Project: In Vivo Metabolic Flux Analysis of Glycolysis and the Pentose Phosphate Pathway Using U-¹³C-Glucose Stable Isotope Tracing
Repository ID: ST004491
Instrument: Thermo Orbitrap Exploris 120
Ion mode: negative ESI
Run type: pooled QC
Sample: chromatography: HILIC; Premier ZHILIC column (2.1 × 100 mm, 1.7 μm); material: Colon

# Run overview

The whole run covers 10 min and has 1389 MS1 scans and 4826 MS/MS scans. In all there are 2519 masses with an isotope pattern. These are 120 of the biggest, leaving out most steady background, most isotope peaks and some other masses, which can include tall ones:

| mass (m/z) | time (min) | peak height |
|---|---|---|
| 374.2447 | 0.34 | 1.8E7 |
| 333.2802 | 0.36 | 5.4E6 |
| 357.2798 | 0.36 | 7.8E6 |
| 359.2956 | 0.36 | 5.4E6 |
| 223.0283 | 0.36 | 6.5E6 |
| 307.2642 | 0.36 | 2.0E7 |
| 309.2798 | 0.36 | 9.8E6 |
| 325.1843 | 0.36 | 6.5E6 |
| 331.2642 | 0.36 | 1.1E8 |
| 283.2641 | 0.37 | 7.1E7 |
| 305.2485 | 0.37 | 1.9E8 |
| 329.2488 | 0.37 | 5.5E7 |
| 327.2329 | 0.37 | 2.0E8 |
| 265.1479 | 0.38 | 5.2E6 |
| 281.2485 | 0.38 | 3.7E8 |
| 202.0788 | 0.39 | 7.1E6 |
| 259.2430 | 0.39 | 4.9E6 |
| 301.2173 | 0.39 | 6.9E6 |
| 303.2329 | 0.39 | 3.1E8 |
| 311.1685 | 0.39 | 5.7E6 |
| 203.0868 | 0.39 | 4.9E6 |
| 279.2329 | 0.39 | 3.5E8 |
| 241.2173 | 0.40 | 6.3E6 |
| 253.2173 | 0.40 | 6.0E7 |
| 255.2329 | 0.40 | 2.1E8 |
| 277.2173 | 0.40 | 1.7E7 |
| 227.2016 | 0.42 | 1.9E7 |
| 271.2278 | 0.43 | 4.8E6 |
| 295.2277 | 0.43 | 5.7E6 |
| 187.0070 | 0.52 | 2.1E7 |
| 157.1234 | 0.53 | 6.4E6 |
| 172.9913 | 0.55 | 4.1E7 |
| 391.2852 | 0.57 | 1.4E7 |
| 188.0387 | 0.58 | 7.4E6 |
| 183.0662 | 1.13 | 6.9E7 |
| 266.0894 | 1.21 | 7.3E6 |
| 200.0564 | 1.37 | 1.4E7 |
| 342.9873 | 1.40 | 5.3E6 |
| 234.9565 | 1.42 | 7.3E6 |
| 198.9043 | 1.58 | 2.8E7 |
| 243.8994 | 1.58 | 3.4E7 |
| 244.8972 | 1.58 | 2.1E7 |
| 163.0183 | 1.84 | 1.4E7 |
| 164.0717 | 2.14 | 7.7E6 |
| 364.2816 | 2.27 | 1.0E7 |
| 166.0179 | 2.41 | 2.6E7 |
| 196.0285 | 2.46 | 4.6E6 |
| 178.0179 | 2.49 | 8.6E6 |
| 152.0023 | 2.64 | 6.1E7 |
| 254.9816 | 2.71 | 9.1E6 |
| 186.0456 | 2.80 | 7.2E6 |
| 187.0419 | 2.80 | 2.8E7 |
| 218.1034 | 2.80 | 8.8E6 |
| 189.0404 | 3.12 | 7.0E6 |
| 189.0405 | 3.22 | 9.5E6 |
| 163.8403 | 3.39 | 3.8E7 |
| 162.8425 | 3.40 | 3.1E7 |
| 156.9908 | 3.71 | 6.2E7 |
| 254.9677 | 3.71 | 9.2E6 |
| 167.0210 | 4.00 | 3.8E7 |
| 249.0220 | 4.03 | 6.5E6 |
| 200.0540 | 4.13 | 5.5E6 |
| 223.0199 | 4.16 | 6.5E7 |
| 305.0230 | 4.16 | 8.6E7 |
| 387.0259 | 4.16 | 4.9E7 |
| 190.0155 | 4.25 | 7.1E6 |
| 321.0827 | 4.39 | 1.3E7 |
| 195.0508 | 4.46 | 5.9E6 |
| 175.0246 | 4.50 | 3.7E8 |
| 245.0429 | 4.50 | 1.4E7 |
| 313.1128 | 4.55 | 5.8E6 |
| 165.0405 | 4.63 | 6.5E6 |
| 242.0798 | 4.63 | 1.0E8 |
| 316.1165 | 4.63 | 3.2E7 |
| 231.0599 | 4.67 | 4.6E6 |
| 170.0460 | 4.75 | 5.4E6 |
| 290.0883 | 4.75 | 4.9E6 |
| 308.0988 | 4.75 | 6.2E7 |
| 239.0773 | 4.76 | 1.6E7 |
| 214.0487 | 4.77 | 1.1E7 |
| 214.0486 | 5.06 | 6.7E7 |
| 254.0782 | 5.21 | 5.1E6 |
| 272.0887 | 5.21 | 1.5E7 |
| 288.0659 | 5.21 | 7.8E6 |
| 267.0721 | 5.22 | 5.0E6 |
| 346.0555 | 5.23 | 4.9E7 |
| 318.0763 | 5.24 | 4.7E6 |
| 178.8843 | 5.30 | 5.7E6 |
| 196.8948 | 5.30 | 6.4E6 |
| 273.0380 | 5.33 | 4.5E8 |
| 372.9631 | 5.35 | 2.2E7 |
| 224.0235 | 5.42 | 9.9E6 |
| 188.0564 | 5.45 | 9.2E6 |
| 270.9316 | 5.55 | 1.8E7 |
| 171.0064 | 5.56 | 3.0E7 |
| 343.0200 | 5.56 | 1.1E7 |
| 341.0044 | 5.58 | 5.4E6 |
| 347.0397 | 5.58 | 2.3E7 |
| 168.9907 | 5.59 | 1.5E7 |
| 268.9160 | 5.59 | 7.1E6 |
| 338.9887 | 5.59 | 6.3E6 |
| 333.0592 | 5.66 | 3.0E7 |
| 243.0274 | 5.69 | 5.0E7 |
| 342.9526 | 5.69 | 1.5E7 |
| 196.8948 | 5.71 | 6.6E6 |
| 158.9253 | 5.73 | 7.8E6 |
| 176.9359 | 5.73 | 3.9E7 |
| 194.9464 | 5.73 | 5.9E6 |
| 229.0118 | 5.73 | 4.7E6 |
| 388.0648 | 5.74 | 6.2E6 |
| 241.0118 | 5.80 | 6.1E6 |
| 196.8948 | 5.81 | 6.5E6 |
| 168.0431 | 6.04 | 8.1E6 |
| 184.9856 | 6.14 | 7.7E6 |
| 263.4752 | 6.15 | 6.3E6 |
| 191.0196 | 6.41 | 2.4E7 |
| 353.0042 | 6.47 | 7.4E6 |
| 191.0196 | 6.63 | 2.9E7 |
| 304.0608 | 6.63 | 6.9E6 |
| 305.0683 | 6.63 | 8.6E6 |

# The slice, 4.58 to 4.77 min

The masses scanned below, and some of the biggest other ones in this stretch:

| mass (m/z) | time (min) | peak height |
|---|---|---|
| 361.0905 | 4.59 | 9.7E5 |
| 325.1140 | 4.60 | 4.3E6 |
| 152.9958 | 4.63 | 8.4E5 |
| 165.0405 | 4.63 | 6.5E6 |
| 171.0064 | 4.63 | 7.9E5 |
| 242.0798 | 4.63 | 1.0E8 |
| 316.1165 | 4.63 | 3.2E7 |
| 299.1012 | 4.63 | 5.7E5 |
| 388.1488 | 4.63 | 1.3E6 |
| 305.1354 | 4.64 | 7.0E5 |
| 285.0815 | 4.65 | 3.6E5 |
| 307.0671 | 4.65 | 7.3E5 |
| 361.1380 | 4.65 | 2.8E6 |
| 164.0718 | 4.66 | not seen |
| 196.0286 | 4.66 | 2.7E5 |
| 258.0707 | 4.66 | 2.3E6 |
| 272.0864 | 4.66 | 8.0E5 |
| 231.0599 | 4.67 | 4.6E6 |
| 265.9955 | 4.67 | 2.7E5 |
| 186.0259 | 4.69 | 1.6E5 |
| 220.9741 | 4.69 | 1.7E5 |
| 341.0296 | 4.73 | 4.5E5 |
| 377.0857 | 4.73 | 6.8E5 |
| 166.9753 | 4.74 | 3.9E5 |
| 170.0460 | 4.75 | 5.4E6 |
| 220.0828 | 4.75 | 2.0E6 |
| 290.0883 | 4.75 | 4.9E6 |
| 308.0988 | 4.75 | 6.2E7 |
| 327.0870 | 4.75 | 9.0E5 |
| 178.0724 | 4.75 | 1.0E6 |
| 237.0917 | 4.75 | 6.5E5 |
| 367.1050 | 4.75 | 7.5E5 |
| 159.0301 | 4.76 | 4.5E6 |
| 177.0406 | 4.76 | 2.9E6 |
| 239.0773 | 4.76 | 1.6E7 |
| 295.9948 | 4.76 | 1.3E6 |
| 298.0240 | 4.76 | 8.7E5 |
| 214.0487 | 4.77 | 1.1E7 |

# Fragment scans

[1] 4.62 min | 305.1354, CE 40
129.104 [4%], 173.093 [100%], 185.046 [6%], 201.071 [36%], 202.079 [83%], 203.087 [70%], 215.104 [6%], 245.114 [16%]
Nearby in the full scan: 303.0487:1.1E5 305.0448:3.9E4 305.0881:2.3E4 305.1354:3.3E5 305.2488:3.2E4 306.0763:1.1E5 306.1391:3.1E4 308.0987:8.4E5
Precursor loses C2H4O2 to 245.114, C5H8O4 to 173.093. By mass alone: 173.093 C7H13N2O3-.

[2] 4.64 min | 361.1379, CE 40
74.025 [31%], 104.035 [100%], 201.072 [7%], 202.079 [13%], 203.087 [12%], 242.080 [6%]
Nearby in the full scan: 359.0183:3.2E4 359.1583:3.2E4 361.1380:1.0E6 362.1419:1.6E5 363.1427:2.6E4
By mass alone: 104.035 C3H6NO3-, 74.025 C2H4NO2-. Candidate ion formulas, none certain: C11H26N2O9P- 0.10.

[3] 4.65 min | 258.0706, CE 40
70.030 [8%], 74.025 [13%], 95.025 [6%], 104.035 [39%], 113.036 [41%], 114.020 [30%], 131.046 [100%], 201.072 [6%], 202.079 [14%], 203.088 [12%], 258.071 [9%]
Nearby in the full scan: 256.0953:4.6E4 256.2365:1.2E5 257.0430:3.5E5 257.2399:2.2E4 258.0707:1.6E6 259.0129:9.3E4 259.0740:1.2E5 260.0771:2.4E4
By mass alone: 114.020 C4H4NO3-, 113.036 C4H5N2O2-, 104.035 C3H6NO3-, 95.025 C4H3N2O-, 74.025 C2H4NO2-, 70.030 C3H4NO-.

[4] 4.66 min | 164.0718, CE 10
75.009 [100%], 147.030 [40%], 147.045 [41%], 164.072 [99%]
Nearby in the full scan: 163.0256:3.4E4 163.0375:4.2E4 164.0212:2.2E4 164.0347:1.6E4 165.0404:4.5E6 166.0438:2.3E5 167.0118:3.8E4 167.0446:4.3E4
Likely formula C9H11NO2 ([M-H]-, ion C9H10NO2-).

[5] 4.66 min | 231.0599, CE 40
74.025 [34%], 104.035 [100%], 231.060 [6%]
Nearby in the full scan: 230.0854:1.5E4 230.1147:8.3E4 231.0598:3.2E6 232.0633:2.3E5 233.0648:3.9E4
By mass alone: 104.035 C3H6NO3-, 74.025 C2H4NO2-.

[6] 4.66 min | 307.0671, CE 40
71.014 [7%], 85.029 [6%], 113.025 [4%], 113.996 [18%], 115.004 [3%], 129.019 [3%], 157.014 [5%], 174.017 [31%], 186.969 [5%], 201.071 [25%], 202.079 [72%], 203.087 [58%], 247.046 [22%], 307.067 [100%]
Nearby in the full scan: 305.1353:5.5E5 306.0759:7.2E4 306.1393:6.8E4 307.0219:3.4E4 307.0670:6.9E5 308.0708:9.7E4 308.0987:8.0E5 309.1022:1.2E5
Precursor loses C2H4O2 to 247.046. By mass alone: 113.025 C5H5O3-, 85.029 C4H5O2-, 71.014 C3H3O2-.

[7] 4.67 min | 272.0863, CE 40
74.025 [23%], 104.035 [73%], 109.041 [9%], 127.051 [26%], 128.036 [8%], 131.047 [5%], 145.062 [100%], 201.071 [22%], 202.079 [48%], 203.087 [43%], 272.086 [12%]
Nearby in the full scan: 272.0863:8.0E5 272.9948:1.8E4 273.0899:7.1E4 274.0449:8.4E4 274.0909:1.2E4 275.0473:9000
By mass alone: 145.062 C5H9N2O3-, 128.036 C5H6NO3-, 127.051 C5H7N2O2-, 109.041 C5H5N2O-, 104.035 C3H6NO3-, 74.025 C2H4NO2-.

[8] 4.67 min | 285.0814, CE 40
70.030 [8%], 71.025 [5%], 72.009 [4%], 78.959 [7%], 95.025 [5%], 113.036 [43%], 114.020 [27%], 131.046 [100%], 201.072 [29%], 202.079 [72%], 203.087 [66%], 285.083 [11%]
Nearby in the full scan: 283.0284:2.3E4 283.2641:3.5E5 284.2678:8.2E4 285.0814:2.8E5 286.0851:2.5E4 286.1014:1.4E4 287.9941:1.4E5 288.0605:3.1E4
Tentative composition C10H13N4O6-. Confidence 0.76.
Peak assignments: 70.030 C3H4NO-; 71.025 C2H3N2O-; 72.009 C2H2NO2-; 95.025 C4H3N2O-; 113.036 C4H5N2O2-; 114.020 C4H4NO3-; 131.046 C4H7N2O3-; 285.083 C10H13N4O6- (precursor)

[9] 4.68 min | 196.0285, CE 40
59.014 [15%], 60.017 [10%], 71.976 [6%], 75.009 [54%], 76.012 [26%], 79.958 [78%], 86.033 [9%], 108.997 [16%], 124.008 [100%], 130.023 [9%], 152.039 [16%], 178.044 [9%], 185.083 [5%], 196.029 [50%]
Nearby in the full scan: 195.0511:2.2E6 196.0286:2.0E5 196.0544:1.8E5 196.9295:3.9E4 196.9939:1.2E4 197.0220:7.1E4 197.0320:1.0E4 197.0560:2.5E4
[M-H]- of C5H11NO5S, probably Tauropine, CC(NCCS(=O)(=O)O)C(=O)O. Confidence 0.74.
Possible structures for C5H11NO5S [M-H]- (probability): Tauropine, CC(NCCS(=O)(=O)O)C(=O)O 74%; other 26%
Peak assignments: 59.014 C2H3O2- acetate or sugar cross-ring ion; 75.009 C2H3O3-; 108.997 C2H5O3S-; 124.008 C2H6NO3S- taurine; 152.039 C4H10NO3S-; 196.029 C5H10NO5S- (precursor)

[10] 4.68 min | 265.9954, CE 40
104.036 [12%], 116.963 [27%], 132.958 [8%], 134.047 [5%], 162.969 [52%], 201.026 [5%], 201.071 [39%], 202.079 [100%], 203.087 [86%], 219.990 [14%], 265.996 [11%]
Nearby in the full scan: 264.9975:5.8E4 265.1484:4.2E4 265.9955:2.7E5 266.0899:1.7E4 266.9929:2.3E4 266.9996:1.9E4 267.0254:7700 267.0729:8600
Precursor loses CH2O2 to 219.990.

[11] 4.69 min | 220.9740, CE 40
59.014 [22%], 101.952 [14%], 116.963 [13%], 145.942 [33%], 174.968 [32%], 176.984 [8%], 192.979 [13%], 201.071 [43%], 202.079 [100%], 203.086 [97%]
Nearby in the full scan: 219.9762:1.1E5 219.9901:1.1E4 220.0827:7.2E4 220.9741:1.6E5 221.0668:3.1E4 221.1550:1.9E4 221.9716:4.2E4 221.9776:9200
Precursor loses CO to 192.979, CH2O2 to 174.968, C2H5NO2 to 145.942.

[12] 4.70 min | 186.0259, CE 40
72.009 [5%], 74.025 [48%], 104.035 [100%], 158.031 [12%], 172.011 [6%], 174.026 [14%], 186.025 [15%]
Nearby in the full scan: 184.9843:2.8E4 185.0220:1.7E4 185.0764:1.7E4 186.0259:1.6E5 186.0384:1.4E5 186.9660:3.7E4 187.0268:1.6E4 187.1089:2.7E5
Precursor loses CO to 158.031. Candidate ion formulas, none certain: C4H12NO3S2- 0.60. Assuming C4H12NO3S2-: fragments: 172.011 C3H10NO3S2-, 104.035 C3H6NO3-, 74.025 C2H4NO2-, 72.009 C2H2NO2-.

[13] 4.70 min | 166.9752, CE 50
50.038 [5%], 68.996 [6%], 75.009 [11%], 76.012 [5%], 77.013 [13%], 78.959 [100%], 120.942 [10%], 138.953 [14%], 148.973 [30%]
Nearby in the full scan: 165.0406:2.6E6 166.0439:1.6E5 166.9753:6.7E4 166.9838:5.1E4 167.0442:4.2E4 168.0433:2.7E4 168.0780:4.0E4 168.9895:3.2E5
Likely formula C3H5O6P ([M-H]-, ion C3H4O6P-). Confidence 0.93.
Possible structures for C3H5O6P [M-H]- (probability): Phosphoenolpyruvate, C=C(OP(=O)(O)O)C(=O)O 15%; phosphono 2-oxopropanoate, CC(=O)C(=O)OP(=O)(O)O 5%; phosphono prop-2-eneperoxoate, C=CC(=O)OOP(=O)(O)O 4%; other 76%
Peak assignments: 75.009 C2H3O3-; 78.959 O3P-

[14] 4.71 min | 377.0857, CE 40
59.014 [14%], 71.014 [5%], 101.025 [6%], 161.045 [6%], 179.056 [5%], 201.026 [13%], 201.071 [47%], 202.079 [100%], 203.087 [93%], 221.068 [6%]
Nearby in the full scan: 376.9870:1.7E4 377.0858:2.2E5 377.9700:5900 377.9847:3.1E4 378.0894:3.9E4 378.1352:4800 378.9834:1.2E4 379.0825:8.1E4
By mass alone: 161.045 C6H9O5-, 101.025 C4H5O3-, 71.014 C3H3O2-, 59.014 C2H3O2-.

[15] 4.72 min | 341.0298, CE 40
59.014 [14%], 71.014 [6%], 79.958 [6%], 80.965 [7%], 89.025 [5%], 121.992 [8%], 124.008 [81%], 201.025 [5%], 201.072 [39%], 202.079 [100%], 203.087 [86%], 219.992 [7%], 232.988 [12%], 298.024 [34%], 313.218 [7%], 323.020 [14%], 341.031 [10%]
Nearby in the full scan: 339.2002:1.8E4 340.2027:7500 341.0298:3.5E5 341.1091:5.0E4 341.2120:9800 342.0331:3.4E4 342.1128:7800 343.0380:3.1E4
Precursor loses H2O to 323.020, HNCO to 298.024. By mass alone: 71.014 C3H3O2-, 59.014 C2H3O2-.

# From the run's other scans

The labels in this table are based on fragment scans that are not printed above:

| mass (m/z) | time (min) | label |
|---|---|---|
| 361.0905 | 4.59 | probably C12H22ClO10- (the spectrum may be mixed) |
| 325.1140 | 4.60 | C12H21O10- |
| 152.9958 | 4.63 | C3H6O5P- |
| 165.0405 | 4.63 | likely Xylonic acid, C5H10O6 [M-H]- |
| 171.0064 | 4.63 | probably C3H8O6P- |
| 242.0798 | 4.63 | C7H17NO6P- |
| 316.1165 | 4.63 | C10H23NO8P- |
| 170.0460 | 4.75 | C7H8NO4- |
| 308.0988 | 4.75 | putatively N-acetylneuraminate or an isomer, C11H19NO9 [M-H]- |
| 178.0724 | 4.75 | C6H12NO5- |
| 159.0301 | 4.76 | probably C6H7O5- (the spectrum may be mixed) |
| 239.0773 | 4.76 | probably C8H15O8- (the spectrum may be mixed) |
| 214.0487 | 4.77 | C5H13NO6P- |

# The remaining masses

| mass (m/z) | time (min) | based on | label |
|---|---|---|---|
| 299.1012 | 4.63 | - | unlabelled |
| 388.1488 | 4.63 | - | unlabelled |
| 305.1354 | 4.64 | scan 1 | unlabelled |
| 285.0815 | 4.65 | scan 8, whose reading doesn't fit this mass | unlabelled |
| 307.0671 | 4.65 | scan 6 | unlabelled |
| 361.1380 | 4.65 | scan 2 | unlabelled |
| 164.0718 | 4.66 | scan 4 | probably C9H11NO2 [M-H]- (not in the survey scan, so doubtful) |
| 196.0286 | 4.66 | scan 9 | likely Tauropine, C5H11NO5S [M-H]- |
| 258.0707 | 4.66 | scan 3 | unlabelled |
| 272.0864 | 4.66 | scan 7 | unlabelled |
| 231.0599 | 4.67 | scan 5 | unlabelled |
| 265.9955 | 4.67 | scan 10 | unlabelled |
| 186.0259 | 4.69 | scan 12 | unlabelled |
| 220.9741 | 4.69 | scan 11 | unlabelled |
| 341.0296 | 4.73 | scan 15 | unlabelled |
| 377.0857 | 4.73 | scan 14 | unlabelled |
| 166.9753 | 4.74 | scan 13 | probably C3H5O6P [M-H]- |
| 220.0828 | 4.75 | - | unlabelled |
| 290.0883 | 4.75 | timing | probably [M-H-H2O]- of the molecule that gives 308.0988 (putatively N-acetylneuraminate or an isomer) |
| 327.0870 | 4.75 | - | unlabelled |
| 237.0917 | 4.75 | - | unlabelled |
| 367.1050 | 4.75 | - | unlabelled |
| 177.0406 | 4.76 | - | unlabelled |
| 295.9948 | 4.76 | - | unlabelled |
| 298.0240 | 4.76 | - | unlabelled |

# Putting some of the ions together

- At 4.75 min, 2 masses probably come from one molecule, putatively N-acetylneuraminate or an isomer (C11H19NO9): 308.0988 [M-H]- and 290.0883 [M-H-H2O]-.